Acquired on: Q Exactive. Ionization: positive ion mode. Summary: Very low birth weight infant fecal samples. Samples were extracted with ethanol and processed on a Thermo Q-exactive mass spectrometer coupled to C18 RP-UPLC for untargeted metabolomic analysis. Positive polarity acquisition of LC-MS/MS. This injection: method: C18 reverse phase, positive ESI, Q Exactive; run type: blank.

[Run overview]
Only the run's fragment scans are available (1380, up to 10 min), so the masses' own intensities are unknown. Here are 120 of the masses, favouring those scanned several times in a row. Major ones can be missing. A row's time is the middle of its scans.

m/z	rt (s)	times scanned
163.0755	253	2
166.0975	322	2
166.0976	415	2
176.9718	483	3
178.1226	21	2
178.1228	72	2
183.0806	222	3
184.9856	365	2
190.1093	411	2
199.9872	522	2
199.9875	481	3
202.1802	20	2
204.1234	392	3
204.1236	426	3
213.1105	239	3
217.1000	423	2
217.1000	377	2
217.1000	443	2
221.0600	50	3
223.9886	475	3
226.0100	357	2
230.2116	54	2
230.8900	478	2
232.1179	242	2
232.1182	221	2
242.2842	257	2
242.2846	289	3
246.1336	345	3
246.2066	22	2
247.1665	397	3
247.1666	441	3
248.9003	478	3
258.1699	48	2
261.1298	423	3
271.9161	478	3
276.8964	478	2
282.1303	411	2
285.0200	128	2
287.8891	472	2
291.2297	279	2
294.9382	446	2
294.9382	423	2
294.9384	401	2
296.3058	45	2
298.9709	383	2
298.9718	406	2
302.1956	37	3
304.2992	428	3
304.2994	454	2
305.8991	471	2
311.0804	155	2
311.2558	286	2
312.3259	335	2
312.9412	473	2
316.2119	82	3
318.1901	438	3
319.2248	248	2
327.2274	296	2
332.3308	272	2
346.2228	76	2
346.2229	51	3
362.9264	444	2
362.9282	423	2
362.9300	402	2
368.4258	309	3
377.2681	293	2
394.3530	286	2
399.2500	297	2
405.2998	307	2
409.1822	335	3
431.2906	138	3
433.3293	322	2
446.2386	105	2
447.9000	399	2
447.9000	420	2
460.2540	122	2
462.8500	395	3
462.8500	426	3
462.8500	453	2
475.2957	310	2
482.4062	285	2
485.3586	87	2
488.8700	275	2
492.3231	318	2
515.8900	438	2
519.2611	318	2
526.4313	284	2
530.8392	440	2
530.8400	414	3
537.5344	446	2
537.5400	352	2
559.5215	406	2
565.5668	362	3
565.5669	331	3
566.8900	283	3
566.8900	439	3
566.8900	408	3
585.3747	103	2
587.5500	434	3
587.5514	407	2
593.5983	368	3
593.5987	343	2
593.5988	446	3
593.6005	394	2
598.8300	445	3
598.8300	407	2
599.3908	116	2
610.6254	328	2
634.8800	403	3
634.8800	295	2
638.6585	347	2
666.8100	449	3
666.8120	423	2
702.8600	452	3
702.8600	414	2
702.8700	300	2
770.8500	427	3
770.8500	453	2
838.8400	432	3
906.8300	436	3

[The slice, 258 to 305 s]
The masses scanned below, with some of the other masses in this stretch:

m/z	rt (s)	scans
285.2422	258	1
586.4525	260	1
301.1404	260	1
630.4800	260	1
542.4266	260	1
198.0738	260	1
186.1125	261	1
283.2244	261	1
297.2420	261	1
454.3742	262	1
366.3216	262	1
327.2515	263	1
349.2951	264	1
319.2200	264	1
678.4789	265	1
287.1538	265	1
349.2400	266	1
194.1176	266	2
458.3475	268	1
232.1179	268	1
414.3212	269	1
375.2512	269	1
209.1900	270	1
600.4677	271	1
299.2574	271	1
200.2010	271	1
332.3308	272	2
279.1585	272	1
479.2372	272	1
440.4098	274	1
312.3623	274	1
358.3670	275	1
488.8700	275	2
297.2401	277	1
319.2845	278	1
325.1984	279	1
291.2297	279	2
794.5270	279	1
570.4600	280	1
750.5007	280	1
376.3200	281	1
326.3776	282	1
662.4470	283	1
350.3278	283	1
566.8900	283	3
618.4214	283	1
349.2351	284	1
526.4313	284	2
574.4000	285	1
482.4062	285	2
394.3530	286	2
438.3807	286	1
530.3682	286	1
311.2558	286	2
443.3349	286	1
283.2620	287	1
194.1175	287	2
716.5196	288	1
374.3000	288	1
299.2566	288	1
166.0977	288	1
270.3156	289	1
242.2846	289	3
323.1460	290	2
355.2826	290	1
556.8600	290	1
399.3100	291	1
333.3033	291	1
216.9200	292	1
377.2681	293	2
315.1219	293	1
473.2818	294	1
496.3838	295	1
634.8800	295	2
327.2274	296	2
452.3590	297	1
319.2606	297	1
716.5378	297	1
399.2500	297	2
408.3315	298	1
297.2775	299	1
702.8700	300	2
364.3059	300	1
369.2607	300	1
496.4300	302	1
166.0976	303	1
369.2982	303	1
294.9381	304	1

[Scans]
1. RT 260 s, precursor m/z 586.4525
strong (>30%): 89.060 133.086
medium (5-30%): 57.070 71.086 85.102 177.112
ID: [M+NH4]+ of C29H60O10; a weak lead is CCCCCCCCCCCOCCOCCOCCOCCOCCOCCOCCOCCOCCO or something close to it.
Peaks: 57.070: C4H9+; 71.086: C5H11+; 85.102: C6H13+; 89.060: C4H9O2+; 133.086: C6H13O3+; 177.112: C8H17O4+

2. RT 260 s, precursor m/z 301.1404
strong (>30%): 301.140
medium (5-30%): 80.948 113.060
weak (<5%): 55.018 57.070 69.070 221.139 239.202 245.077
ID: Ion formula probably C16H22NaO4+. A better scan would help confirm this.
Peaks: 55.018: C3H3O+; 57.070: C4H9+; 69.070: C5H9+; 113.060: C6H9O2+ (loss of C10H13NaO2); 245.077: C12H14NaO4+ (loss of C4H8); 301.140: C16H22NaO4+ precursor

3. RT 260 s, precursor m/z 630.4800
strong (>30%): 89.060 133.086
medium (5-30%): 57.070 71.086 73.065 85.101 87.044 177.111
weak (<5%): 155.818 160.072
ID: [M+NH4]+ of C31H64O11; a weak lead is CCCCCCCCCCCOCCOCCOCCOCCOCCOCCOCCOCCOCCOCCO or something close to it.
Peaks: 57.070: C4H9+; 71.086: C5H11+; 73.065: C4H9O+; 85.101: C6H13+; 87.044: C4H7O2+; 89.060: C4H9O2+; 133.086: C6H13O3+; 177.111: C8H17O4+

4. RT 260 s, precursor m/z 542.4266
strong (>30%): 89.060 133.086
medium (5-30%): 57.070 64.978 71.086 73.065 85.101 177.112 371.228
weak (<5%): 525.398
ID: [M+NH4]+ of C27H56O9; a weak lead is CCCCCCCCCCCOCCOCCOCCOCCOCCOCCOCCOCCO or something close to it. Class: Organooxygen compounds.
Peaks: 57.070: C4H9+; 71.086: C5H11+; 73.065: C4H9O+; 85.101: C6H13+; 89.060: C4H9O2+; 133.086: C6H13O3+; 177.112: C8H17O4+; 371.228: C16H35O9+ (loss of C11H25N); 525.398: C27H57O9+ (loss of NH3)

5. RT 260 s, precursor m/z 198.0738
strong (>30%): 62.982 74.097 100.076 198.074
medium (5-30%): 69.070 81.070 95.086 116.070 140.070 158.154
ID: Fragments with one fitting formula: 116.070 C5H10NO2+, 74.097 C4H12N+, 69.070 C5H9+.

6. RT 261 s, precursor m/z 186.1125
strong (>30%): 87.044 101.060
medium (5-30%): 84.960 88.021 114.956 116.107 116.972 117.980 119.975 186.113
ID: Ion formula probably C9H16NO3+.
Peaks: 87.044: C4H7O2+ (loss of C5H9NO); 101.060: C5H9O2+ (loss of C4H7NO); 116.107: C6H14NO+ (loss of C3H2O2); 186.113: C9H16NO3+ precursor

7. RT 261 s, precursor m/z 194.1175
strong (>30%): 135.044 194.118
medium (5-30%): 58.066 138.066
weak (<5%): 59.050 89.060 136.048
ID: [M]+ of C11H16NO2; a weak lead is (4-carboxyphenyl)methyl-trimethylazanium, C[N+](C)(C)Cc1ccc(C(=O)O)cc1 or something close to it.
Ranked candidates for C11H16NO2 [M]+: (4-carboxyphenyl)methyl-trimethylazanium, C[N+](C)(C)Cc1ccc(C(=O)O)cc1 0.39; (3-carboxyphenyl)methyl-trimethylazanium, C[N+](C)(C)Cc1cccc(C(=O)O)c1 0.06; not listed 0.55
Peaks: 58.066: C3H8N+ (loss of C8H8O2); 59.050: C3H7O+ (loss of C8H9NO); 135.044: C8H7O2+ (loss of C3H9N); 194.118: C11H16NO2+ precursor

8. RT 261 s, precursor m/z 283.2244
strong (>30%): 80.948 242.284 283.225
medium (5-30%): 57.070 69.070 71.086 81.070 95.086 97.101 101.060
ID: Fragments with one fitting formula: 81.070 C6H9+, 71.086 C5H11+, 69.070 C5H9+, 57.070 C4H9+.

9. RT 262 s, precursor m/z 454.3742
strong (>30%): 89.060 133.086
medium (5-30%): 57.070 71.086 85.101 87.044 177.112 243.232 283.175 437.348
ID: [M+NH4]+ of C23H48O7; a weak lead is CCCCCCCCCCCOCCOCCOCCOCCOCCOCCO or something close to it.
Peaks: 57.070: C4H9+; 71.086: C5H11+; 85.101: C6H13+; 87.044: C4H7O2+; 89.060: C4H9O2+; 133.086: C6H13O3+; 177.112: C8H17O4+; 243.232: C15H31O2+; 283.175: C12H27O7+ (loss of C11H25N); 437.348: C23H49O7+ (loss of NH3)

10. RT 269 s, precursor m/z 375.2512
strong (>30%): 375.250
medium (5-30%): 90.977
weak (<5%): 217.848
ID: Ion formula probably C23H35O4+. Possibly formed in the source.

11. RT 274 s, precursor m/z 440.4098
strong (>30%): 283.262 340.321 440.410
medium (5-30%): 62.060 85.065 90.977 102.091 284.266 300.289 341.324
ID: C27H54NO3+; most likely C27H53NO3 as [M+H]+. No structure assigned. Class: Fatty Acyls.
Ranked candidates for C27H53NO3 [M+H]+: CCCCCCCCCCCCCCCC(=O)OCCN1C(C)(C)CC(O)CC1(C)C (in silico) 0.20; not listed 0.80
Peaks: 62.060: C2H8NO+; 85.065: C5H9O+; 102.091: C5H12NO+; 283.262: C18H35O2+ (loss of C9H19NO); 300.289: C18H38NO2+ (loss of C9H16O); 340.321: C21H42NO2+ (loss of C6H12O); 440.410: C27H54NO3+ precursor

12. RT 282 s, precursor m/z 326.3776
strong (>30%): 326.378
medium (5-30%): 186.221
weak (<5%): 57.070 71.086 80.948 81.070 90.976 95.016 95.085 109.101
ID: Composition C22H48N+; not identified further.
Peaks: 57.070: C4H9+; 71.086: C5H11+; 186.221: C12H28N+ (loss of C10H20); 326.378: C22H48N+ precursor

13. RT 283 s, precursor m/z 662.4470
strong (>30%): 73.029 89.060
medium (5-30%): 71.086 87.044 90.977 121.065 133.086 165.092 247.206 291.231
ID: C34H64NO11+; most likely C34H60O11 as [M+NH4]+. No structure assigned.
Ranked candidates for C34H60O11 [M+NH4]+: CCCCCCCCCc1ccc(OCCOCCOCCOCCOCCOCCOCCOCCOCCOC=O)cc1 (in silico) 0.14; CCCCCCCCCc1ccc(OCCOCCOCCOCCOCCOCCOCCOCCOCCC(=O)O)cc1 0.13; CCCCCCCCCc1ccc(OCCOCCOCCOCCOCCOCCOCCOCCOCC(=O)OC)cc1 0.05; not listed 0.68
Peaks: 71.086: C5H11+; 73.029: C3H5O2+; 87.044: C4H7O2+; 89.060: C4H9O2+; 121.065: C8H9O+; 133.086: C6H13O3+; 165.092: C10H13O2+; 247.206: C17H27O+; 291.231: C19H31O2+

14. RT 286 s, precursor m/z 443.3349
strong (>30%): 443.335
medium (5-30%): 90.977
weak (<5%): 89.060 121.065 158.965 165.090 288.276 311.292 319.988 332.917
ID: Composition C23H48NaO6+; not identified further. Another ion of the same compound would help confirm this.

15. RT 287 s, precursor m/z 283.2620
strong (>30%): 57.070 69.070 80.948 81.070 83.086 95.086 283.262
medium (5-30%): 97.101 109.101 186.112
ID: C18H35O2+; most likely C18H34O2 as [M+H]+. No structure assigned.
Peaks: 57.070: C4H9+; 69.070: C5H9+; 81.070: C6H9+; 83.086: C6H11+; 95.086: C7H11+ (loss of C11H24O2); 97.101: C7H13+ (loss of C11H22O2); 109.101: C8H13+ (loss of C10H22O2); 283.262: C18H35O2+ precursor

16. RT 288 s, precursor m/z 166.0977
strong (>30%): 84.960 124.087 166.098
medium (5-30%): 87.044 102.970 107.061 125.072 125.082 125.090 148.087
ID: C8H12N3O+; most likely C8H11N3O as [M+H]+. No structure assigned.
Ranked candidates for C8H11N3O [M+H]+: N-(2,4-diaminophenyl)acetamide, CC(=O)Nc1ccc(N)cc1N 0.08; CC(=O)Nc1cnc(C)nc1C (in silico) 0.05; N-(2,5-dimethylpyrimidin-4-yl)acetamide, CC(=O)Nc1nc(C)ncc1C (in silico) 0.03; not listed 0.84
Peaks: 107.061: C6H7N2+ (loss of C2H5NO); 124.087: C6H10N3+ (loss of C2H2O); 125.072: C6H9N2O+ (loss of C2H3N); 148.087: C8H10N3+ (loss of H2O); 166.098: C8H12N3O+ precursor

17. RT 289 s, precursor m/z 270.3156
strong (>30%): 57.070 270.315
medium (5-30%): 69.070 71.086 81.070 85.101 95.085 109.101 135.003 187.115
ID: Composition C18H40N+; not identified further.
Peaks: 57.070: C4H9+; 69.070: C5H9+; 71.086: C5H11+ (loss of C13H29N); 85.101: C6H13+ (loss of C12H27N); 270.315: C18H40N+ precursor

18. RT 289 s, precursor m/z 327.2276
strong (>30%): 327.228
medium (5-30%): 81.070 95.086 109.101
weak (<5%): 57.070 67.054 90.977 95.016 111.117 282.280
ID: Ion formula probably C17H31N2O4+.
Ranked candidates for C17H30N2O4 [M+H]+: CCC1CCC(CCC2CCC(C)C([N+](=O)[O-])C2)CC1[N+](=O)[O-] 0.07; CCC1CCC(CCC2CCC(C)C([N+](=O)[O-])C2)C([N+](=O)[O-])C1 0.05; not listed 0.88
Peaks: 57.070: C4H9+; 67.054: C5H7+; 81.070: C6H9+; 95.086: C7H11+; 109.101: C8H13+; 111.117: C8H15+; 327.228: C17H31N2O4+ precursor

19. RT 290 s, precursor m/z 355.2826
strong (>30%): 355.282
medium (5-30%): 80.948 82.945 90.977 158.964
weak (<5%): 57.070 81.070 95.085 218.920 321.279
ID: Composition C21H39O4+; not identified further. A better scan would help confirm this.

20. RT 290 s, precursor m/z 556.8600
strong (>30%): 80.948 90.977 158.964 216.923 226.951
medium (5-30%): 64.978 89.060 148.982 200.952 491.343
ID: Reads as inorganic or metal-containing ion.

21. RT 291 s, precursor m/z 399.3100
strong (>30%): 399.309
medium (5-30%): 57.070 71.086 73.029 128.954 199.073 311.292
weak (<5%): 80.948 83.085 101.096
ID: C21H44NaO5+; most likely C21H44O5 as [M+Na]+. No structure assigned. Class: Organooxygen compounds. Another ion of the same compound would help confirm this.
Peaks: 57.070: C4H9+; 71.086: C5H11+; 73.029: C3H5O2+; 83.085: C6H11+; 101.096: C6H13O+; 399.309: C21H44NaO5+ precursor

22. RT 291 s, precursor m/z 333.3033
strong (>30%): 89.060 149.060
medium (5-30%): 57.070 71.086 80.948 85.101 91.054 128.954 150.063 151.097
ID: Fragments with one fitting formula: 91.054 C7H7+, 89.060 C4H9O2+, 85.101 C6H13+, 71.086 C5H11+, 57.070 C4H9+.

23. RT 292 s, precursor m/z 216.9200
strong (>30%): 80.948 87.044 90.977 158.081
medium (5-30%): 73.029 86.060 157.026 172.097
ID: Not annotated.

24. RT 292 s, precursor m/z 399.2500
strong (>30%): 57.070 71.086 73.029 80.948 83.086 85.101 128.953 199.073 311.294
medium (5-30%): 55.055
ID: Ion formula probably C18H40O7P+. A better scan would help confirm this.
Peaks: 55.055: C4H7+; 57.070: C4H9+; 71.086: C5H11+; 73.029: C3H5O2+; 83.086: C6H11+; 85.101: C6H13+; 199.073: C6H16O5P+

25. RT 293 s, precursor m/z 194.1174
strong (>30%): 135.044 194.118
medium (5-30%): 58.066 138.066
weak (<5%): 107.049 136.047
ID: [M]+ of C11H16NO2; a weak lead is (4-carboxyphenyl)methyl-trimethylazanium, C[N+](C)(C)Cc1ccc(C(=O)O)cc1 or something close to it.
Ranked candidates for C11H16NO2 [M]+: (4-carboxyphenyl)methyl-trimethylazanium, C[N+](C)(C)Cc1ccc(C(=O)O)cc1 0.39; (3-carboxyphenyl)methyl-trimethylazanium, C[N+](C)(C)Cc1cccc(C(=O)O)c1 0.06; not listed 0.55
Peaks: 58.066: C3H8N+ (loss of C8H8O2); 107.049: C7H7O+ (loss of C4H9NO); 135.044: C8H7O2+ (loss of C3H9N); 194.118: C11H16NO2+ precursor

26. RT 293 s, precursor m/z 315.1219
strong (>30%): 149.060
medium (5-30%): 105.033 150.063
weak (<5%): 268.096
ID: [M+H]+ of C18H18O5, probably Diethylene glycol dibenzoate, O=C(OCCOCCOC(=O)c1ccccc1)c1ccccc1.
Ranked candidates for C18H18O5 [M+H]+: Diethylene glycol dibenzoate, O=C(OCCOCCOC(=O)c1ccccc1)c1ccccc1 0.84; not listed 0.16
Peaks: 105.033: C7H5O+ benzoyl; 149.060: C9H9O2+ (loss of C9H10O3)

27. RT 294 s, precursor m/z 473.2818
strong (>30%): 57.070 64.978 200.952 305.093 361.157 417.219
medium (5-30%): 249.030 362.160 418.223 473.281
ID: C28H42O4P+; most likely C28H41O4P as [M+H]+. No structure assigned.
Ranked candidates for C28H41O4P [M+H]+: CC(C)(C)c1cc2c(c(C(C)(C)C)c1)OP(=O)(O)Oc1c-2cc(C(C)(C)C)cc1C(C)(C)C 0.48; not listed 0.52
Peaks: 57.070: C4H9+; 249.030: C12H10O4P+; 305.093: C16H18O4P+ (loss of C12H24); 361.157: C20H26O4P+ (loss of C8H16); 417.219: C24H34O4P+ (loss of C4H8); 473.281: C28H42O4P+ precursor

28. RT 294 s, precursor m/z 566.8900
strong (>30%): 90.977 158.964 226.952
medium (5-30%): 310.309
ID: Reads as salt cluster ion.

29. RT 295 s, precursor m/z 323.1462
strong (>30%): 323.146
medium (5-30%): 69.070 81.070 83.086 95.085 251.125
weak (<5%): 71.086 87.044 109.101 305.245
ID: Ion formula probably C15H24NaO6+.
Peaks: 69.070: C5H9+; 71.086: C5H11+; 81.070: C6H9+; 83.086: C6H11+; 87.044: C4H7O2+; 95.085: C7H11+; 109.101: C8H13+; 251.125: C12H20NaO4+ (loss of C3H4O2); 323.146: C15H24NaO6+ precursor

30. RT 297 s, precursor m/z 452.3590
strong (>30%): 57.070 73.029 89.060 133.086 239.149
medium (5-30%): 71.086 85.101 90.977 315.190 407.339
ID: C23H50NO7+; most likely C23H46O7 as [M+NH4]+. No structure assigned. Class: Carboxylic acids and derivatives.
Ranked candidates for C23H46O7 [M+NH4]+: CCCCCCCCCCCCOCCOCCOCCOCCOCCOC=O (in silico) 0.09; C=CCCCCCCCCCOCCOCCOCCOCCOCCOCCO 0.07; not listed 0.84
Peaks: 57.070: C4H9+; 71.086: C5H11+; 73.029: C3H5O2+; 85.101: C6H13+; 89.060: C4H9O2+; 133.086: C6H13O3+; 239.149: C10H23O6+; 407.339: C22H47O6+ (loss of CH3NO)

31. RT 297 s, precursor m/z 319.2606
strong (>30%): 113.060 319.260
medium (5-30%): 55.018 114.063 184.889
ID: Composition C19H36NaO2+; not identified further. Another ion of the same compound would help confirm this.
Peaks: 55.018: C3H3O+; 113.060: C6H9O2+; 319.260: C19H36NaO2+ precursor

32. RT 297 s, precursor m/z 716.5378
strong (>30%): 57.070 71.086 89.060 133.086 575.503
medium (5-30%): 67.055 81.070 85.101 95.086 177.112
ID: Fragments with one fitting formula: 95.086 C7H11+, 89.060 C4H9O2+, 85.101 C6H13+, 81.070 C6H9+, 71.086 C5H11+, 67.055 C5H7+, 57.070 C4H9+.

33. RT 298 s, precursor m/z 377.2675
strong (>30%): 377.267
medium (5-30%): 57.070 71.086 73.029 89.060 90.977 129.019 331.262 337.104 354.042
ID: Ion formula probably C21H38NaO4+. Another ion of the same compound would help confirm this.
Peaks: 57.070: C4H9+; 71.086: C5H11+; 73.029: C3H5O2+; 129.019: C5H5O4+; 331.262: C20H36NaO2+ (loss of CH2O2); 377.267: C21H38NaO4+ precursor

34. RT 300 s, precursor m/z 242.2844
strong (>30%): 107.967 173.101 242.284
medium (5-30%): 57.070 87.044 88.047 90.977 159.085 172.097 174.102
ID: Composition C16H36N+; not identified further. Some main peaks are unassigned, so the spectrum may be mixed.

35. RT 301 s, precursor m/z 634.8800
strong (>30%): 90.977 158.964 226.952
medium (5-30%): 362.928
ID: Reads as salt cluster ion.

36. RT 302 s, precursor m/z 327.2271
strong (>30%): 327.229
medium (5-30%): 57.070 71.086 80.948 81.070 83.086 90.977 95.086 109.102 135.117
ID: Ion formula probably C20H32NaO2+. Another ion of the same compound would help confirm this.
Peaks: 57.070: C4H9+; 71.086: C5H11+; 81.070: C6H9+; 83.086: C6H11+; 95.086: C7H11+; 109.102: C8H13+; 135.117: C10H15+ (loss of C10H17NaO2); 327.229: C20H32NaO2+ precursor

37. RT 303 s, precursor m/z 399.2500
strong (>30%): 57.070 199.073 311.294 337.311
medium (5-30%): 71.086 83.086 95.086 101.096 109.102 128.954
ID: Ion formula probably C18H40O7P+. A better scan would help confirm this. Some main peaks are unassigned, so the spectrum may be mixed.

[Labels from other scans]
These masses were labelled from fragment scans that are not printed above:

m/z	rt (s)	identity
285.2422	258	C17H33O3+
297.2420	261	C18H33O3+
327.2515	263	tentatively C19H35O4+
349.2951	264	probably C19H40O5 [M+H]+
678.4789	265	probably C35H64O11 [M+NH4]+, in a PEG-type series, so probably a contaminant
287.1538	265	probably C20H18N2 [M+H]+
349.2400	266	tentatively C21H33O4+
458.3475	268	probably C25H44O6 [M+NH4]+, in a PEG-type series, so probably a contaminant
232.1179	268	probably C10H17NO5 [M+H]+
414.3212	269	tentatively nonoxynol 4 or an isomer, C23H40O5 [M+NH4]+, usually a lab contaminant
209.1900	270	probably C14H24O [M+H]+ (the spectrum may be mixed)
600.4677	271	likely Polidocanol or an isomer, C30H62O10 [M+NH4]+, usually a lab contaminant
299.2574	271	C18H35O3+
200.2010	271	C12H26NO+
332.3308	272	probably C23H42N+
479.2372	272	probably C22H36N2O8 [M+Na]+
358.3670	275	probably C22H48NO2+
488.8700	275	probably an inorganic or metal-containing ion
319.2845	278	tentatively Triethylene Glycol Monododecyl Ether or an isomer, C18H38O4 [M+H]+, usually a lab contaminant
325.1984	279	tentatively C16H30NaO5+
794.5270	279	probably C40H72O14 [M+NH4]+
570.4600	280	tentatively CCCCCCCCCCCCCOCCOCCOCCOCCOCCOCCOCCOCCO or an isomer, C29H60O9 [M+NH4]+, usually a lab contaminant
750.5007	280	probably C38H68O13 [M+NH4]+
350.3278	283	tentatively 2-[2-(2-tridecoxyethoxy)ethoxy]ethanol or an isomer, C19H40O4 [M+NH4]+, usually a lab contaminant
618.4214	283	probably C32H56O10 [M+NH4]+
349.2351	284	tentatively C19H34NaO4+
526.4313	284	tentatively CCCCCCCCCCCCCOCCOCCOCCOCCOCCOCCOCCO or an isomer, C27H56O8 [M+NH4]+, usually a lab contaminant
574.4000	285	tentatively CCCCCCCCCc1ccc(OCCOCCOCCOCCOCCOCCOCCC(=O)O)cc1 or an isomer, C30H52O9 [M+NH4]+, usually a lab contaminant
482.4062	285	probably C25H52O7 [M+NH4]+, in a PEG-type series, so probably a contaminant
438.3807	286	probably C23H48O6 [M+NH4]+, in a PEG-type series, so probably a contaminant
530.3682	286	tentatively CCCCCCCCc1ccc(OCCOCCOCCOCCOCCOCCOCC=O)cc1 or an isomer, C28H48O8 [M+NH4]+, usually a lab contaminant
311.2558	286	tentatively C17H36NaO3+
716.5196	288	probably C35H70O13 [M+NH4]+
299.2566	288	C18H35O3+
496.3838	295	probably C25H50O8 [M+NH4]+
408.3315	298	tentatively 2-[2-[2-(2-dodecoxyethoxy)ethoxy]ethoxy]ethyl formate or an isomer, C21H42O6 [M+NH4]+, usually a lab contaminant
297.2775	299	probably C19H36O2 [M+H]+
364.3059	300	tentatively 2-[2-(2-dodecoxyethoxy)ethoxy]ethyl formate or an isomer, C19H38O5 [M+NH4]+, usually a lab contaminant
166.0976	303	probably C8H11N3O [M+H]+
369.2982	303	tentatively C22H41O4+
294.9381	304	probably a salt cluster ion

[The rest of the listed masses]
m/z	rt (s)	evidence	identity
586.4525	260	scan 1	tentatively CCCCCCCCCCCOCCOCCOCCOCCOCCOCCOCCOCCOCCO or an isomer, C29H60O10 [M+NH4]+, usually a lab contaminant
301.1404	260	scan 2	tentatively C16H22NaO4+
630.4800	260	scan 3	tentatively CCCCCCCCCCCOCCOCCOCCOCCOCCOCCOCCOCCOCCOCCO or an isomer, C31H64O11 [M+NH4]+, usually a lab contaminant
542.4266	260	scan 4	tentatively CCCCCCCCCCCOCCOCCOCCOCCOCCOCCOCCOCCO or an isomer, C27H56O9 [M+NH4]+, usually a lab contaminant
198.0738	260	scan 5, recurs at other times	no label (perhaps background, or a peak's tail)
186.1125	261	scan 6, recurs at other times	tentatively C9H16NO3+ (perhaps background, or a peak's tail)
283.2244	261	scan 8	no label
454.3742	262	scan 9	tentatively CCCCCCCCCCCOCCOCCOCCOCCOCCOCCO or an isomer, C23H48O7 [M+NH4]+, usually a lab contaminant
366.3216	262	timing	probably [M+NH4]+ of the molecule that gives 349.2951 (C19H40O5)
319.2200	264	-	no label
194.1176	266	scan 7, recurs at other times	tentatively (4-carboxyphenyl)methyl-trimethylazanium or an isomer, C11H16NO2 [M]+, usually a lab contaminant (perhaps background, or a peak's tail)
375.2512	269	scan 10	tentatively C23H35O4+
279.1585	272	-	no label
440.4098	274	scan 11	probably C27H53NO3 [M+H]+
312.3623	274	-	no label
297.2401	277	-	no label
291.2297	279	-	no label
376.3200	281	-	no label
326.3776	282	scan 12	C22H48N+
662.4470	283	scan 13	probably C34H60O11 [M+NH4]+
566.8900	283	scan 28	probably a salt cluster ion
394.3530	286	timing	probably [M+NH4]+ of the molecule that gives 399.3100 (C21H44O5)
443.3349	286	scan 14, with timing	probably [M+Na]+ of the molecule that gives 438.3807 (C23H48O6), in a PEG-type series, so probably a contaminant
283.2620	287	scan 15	probably C18H34O2 [M+H]+
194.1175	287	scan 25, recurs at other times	tentatively (4-carboxyphenyl)methyl-trimethylazanium or an isomer, C11H16NO2 [M]+, usually a lab contaminant (perhaps background, or a peak's tail)
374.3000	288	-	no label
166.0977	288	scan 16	probably C8H11N3O [M+H]+
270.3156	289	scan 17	C18H40N+
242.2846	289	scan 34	probably C16H36N+ (the spectrum may be mixed)
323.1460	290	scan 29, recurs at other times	tentatively C15H24NaO6+ (perhaps background, or a peak's tail)
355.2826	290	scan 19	probably C21H39O4+
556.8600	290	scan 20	probably an inorganic or metal-containing ion
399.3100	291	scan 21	probably C21H44O5 [M+Na]+
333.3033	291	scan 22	no label
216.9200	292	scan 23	no label
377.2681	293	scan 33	tentatively C21H38NaO4+
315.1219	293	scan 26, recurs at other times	likely Diethylene glycol dibenzoate, C18H18O5 [M+H]+, usually a lab contaminant (perhaps background, or a peak's tail)
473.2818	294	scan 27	probably C28H41O4P [M+H]+
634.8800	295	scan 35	probably a salt cluster ion
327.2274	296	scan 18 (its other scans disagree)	tentatively C17H31N2O4+
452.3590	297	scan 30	probably C23H46O7 [M+NH4]+
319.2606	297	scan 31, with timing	probably [M+Na]+ of the molecule that gives 297.2775 (C19H36O2)
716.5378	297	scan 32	no label
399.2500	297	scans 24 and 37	tentatively C18H40O7P+
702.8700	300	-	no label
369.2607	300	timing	probably [M+Na]+ of the molecule that gives 364.3059 (tentatively 2-[2-(2-dodecoxyethoxy)ethoxy]ethyl formate or an isomer), usually a lab contaminant
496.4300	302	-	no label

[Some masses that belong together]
- At 264 s, 2 masses probably come from one molecule, C19H40O5: 349.2951 [M+H]+ and 366.3216 [M+NH4]+.
- At 286 s, 2 masses probably come from one molecule, C23H48O6, in a PEG-type series, so probably a contaminant: 438.3807 [M+NH4]+ and 443.3349 [M+Na]+.
- At 291 s, 2 masses probably come from one molecule, C21H44O5: 399.3100 [M+Na]+ and 394.3530 [M+NH4]+.
- At 299 s, 2 masses probably come from one molecule, C19H36O2: 297.2775 [M+H]+ and 319.2606 [M+Na]+.
- At 300 s, 2 masses probably come from one molecule, tentatively 2-[2-(2-dodecoxyethoxy)ethoxy]ethyl formate or an isomer (C19H38O5), usually a lab contaminant: 364.3059 [M+NH4]+ and 369.2607 [M+Na]+.